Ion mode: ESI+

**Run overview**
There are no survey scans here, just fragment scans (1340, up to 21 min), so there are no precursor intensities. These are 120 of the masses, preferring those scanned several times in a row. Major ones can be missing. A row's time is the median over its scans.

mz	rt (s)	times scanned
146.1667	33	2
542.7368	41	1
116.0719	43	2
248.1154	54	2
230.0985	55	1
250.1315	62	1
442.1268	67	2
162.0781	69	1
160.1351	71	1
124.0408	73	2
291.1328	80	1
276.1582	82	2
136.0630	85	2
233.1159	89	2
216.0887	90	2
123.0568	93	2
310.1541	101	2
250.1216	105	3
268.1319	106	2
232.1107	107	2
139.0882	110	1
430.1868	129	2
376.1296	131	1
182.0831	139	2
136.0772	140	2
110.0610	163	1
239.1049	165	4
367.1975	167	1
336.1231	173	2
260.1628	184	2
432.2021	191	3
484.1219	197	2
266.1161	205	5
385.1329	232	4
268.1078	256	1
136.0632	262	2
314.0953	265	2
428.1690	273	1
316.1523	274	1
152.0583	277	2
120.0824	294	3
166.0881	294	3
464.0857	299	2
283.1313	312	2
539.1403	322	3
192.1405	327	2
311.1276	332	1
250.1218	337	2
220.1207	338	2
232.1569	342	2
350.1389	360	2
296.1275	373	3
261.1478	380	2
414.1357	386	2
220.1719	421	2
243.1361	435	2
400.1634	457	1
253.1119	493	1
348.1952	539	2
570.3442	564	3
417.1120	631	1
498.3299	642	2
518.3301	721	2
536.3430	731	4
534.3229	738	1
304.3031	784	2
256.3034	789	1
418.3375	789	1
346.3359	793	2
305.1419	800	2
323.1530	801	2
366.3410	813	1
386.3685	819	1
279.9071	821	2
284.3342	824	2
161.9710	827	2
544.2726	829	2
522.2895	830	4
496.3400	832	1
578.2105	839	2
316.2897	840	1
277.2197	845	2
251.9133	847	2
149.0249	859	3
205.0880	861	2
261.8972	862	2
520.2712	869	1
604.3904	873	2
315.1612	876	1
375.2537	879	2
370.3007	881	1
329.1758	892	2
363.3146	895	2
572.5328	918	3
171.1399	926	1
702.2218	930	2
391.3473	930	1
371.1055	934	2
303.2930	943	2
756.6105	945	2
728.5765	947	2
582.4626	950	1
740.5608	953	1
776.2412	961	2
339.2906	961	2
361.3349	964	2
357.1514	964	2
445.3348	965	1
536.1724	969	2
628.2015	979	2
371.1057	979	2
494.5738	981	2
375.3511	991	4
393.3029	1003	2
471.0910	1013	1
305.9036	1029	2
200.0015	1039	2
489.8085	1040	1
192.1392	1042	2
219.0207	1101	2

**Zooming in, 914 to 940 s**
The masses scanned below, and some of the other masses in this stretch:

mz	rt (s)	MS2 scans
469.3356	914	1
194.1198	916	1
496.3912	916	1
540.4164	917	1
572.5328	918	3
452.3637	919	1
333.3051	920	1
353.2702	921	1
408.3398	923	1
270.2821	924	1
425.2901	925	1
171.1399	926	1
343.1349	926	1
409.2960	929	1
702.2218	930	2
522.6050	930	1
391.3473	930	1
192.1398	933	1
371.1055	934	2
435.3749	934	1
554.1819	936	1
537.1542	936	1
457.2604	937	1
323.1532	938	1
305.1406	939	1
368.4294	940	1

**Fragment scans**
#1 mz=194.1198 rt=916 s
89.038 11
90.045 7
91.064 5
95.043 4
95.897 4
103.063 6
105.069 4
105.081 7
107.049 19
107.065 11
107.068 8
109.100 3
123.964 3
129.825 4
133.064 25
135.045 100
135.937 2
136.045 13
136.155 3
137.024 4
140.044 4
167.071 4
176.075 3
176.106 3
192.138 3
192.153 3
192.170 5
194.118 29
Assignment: Composition C11H16NO2+; not identified further.
Assigned peaks: 89.038 C7H5+; 107.049 C7H7O+ (loss of C4H9NO); 133.064 C9H9O+ (loss of C2H7NO); 135.045 C8H7O2+ (loss of C3H9N); 194.118 C11H16NO2+ precursor

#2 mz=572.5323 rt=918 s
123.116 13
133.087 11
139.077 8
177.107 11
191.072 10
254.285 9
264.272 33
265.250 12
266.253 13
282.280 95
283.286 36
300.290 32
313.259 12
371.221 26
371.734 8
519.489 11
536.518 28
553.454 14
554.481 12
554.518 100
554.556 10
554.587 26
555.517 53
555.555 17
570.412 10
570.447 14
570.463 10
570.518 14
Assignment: A weak lead: Cer 34:0;O4, C34H69NO5, [M+H]+.
Assigned peaks: 123.116 C9H15+; 139.077 C8H11O2+; 254.285 C17H36N+; 265.250 C18H33O+; 282.280 C18H36NO+; 300.290 C18H38NO2+; 554.518 C34H68NO4+ (loss of H2O)

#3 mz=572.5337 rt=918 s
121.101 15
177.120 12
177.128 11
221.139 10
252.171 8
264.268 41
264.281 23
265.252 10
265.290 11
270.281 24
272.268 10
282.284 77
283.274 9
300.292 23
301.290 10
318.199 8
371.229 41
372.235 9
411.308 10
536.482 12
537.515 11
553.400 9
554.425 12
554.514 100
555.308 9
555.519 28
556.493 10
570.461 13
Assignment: Ion formula probably C34H70NO5+.
Assigned peaks: 121.101 C9H13+; 177.128 C12H17O+; 264.268 C18H34N+; 265.252 C18H33O+; 265.290 C19H37+; 270.281 C17H36NO+; 300.292 C18H38NO2+; 301.290 C22H37+; 554.514 C34H68NO4+ (loss of H2O); 556.493 C33H66NO5+ (loss of CH4)

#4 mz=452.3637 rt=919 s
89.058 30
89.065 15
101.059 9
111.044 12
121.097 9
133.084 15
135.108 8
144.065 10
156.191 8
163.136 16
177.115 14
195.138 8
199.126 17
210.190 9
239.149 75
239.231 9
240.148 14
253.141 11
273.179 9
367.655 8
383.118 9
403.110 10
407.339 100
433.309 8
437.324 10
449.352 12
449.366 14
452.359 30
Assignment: Losses from the precursor: CH3NO to 407.339. Low-mass fragments fit 89.058 C4H9O2+. Possible markers: 89.058 (polyethylene glycol unit). No confident formula. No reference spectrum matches.

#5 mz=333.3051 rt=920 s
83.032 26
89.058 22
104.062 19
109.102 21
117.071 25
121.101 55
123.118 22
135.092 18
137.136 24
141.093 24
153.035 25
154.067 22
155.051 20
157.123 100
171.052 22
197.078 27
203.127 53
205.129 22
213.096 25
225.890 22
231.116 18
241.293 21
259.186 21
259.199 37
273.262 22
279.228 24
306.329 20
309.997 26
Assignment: Low-mass fragments fit 123.118 C9H15+. No confident formula. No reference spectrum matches.

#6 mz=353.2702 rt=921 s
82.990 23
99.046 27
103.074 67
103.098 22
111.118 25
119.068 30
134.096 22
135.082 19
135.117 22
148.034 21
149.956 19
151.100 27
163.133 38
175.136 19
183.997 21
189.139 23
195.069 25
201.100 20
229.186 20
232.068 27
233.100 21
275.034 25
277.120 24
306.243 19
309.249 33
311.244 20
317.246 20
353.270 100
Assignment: Losses from the precursor: 2 H2O to 317.246. Low-mass fragments fit 111.118 C8H15+, 103.098 C3H11N4+. No confident formula. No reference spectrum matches.

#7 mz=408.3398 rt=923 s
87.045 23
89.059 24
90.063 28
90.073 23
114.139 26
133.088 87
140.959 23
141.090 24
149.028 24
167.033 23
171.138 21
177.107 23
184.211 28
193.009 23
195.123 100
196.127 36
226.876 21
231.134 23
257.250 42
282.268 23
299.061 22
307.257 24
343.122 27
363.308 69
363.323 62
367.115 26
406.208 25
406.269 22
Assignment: Low-mass fragments fit 89.059 C4H9O2+, 87.045 C4H7O2+. Possible markers: 89.059 (polyethylene glycol unit). No confident formula. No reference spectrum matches.

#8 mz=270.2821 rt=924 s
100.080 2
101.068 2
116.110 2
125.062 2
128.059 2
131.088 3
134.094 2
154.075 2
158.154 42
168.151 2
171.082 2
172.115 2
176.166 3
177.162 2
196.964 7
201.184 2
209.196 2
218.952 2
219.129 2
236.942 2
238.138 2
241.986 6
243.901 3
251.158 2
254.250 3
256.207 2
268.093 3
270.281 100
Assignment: Ion formula probably C17H36NO+.
Assigned peaks: 158.154 C9H20NO+; 254.250 C16H32NO+ (loss of CH4); 270.281 C17H36NO+ precursor

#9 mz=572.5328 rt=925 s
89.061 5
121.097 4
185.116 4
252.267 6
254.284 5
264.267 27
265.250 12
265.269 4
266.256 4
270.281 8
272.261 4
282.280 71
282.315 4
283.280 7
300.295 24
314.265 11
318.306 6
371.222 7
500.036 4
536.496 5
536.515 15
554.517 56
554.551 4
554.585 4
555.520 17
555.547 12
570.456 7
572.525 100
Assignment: Ion C34H70NO5+, likely [M+H]+ of C34H69NO5; structure open. Class: Sphingolipids.
Assigned peaks: 185.116 C10H17O3+; 252.267 C17H34N+; 254.284 C17H36N+; 264.267 C18H34N+; 265.250 C18H33O+; 270.281 C17H36NO+; 272.261 C16H34NO2+; 282.280 C18H36NO+; 282.315 C19H40N+; 554.517 C34H68NO4+ (loss of H2O); 572.525 C34H70NO5+ precursor

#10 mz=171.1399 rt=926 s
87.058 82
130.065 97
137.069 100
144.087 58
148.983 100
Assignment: Ion formula probably C10H19O2+. Some main peaks are unassigned, so the spectrum may be mixed.

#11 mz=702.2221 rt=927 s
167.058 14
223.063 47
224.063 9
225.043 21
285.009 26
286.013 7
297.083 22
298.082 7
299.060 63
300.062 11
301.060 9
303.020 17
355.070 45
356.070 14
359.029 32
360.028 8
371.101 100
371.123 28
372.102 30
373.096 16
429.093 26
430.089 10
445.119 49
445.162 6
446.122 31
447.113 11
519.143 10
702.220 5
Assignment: Likely siloxane background ion.

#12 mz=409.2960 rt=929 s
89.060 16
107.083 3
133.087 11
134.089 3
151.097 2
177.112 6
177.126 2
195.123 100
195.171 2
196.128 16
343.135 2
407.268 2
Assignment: Composition C22H42NaO5+; not identified further.
Assigned peaks: 195.123 C8H19O5+

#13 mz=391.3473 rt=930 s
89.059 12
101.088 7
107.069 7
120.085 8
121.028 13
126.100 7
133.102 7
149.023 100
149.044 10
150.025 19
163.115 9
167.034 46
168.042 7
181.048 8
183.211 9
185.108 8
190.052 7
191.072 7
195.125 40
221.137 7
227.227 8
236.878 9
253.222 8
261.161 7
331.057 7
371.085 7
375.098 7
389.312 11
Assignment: Low-mass fragments fit 107.069 C4H11O3+, 89.059 C4H9O2+. No confident formula. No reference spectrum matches.

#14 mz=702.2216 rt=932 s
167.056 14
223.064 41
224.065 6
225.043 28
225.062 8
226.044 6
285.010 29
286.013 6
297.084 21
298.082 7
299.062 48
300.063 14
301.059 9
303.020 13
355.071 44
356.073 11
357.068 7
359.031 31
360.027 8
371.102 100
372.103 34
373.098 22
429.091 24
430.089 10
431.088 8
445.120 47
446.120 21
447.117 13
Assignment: Likely siloxane background ion.

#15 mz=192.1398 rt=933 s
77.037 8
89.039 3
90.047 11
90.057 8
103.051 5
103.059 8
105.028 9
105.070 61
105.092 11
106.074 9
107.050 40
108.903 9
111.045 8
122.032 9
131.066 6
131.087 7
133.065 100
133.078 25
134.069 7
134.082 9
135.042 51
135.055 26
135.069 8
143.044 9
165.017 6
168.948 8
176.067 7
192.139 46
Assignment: Ion formula probably C12H18NO+.
Assigned peaks: 77.037 C6H5+; 105.070 C8H9+ (loss of C4H9NO); 107.050 C7H7O+ (loss of C5H11N); 131.087 C10H11+ (loss of C2H7NO); 133.065 C9H9O+ (loss of C3H9N); 192.139 C12H18NO+ precursor

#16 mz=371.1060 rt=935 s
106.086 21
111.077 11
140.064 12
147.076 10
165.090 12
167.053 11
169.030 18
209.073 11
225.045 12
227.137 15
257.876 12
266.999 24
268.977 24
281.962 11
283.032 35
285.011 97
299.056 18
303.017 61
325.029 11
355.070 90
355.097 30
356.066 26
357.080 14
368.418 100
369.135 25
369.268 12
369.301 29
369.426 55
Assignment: Losses from the precursor: C6H10O4 to 225.045. Low-mass fragments fit 106.086 C4H12NO2+. No confident formula. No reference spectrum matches.

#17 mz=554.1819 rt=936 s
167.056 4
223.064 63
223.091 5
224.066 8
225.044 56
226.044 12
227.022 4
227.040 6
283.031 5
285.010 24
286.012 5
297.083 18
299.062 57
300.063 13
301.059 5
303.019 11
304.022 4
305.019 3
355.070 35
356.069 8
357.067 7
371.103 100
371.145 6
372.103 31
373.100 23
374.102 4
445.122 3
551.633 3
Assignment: Likely siloxane background ion.

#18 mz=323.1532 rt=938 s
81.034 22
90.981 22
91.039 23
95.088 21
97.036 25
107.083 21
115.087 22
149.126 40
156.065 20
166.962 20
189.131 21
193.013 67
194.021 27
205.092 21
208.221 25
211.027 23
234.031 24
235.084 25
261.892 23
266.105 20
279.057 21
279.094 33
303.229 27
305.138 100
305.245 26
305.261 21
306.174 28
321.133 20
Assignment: Ion formula probably C17H23O6+. The call may need more than this one scan. Some main peaks are unassigned, so the spectrum may be mixed.

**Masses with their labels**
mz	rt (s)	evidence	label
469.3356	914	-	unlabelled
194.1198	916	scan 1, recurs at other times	C11H16NO2+ (perhaps background, or a peak's tail)
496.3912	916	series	likely a PEG-type polymer or detergent, in a series with steps of C2H4O
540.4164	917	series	likely a PEG-type polymer or detergent, in a series with steps of C2H4O
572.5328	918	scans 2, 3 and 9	tentatively Cer 34:0;O4, C34H69NO5 [M+H]+
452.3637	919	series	likely a PEG-type polymer or detergent, in a series with steps of C2H4O
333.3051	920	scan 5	unlabelled
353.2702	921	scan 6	unlabelled
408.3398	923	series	likely a PEG-type polymer or detergent, in a series with steps of C2H4O
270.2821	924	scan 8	tentatively C17H36NO+
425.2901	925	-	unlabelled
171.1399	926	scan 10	tentatively C10H19O2+ (the spectrum may be mixed)
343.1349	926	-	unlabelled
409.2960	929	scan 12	C22H42NaO5+
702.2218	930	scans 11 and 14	probably a siloxane background ion
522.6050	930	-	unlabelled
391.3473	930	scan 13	unlabelled
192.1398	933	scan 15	tentatively C12H18NO+
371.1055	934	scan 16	unlabelled
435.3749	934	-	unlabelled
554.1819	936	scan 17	probably a siloxane background ion
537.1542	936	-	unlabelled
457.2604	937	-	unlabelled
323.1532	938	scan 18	tentatively C17H23O6+ (the spectrum may be mixed)
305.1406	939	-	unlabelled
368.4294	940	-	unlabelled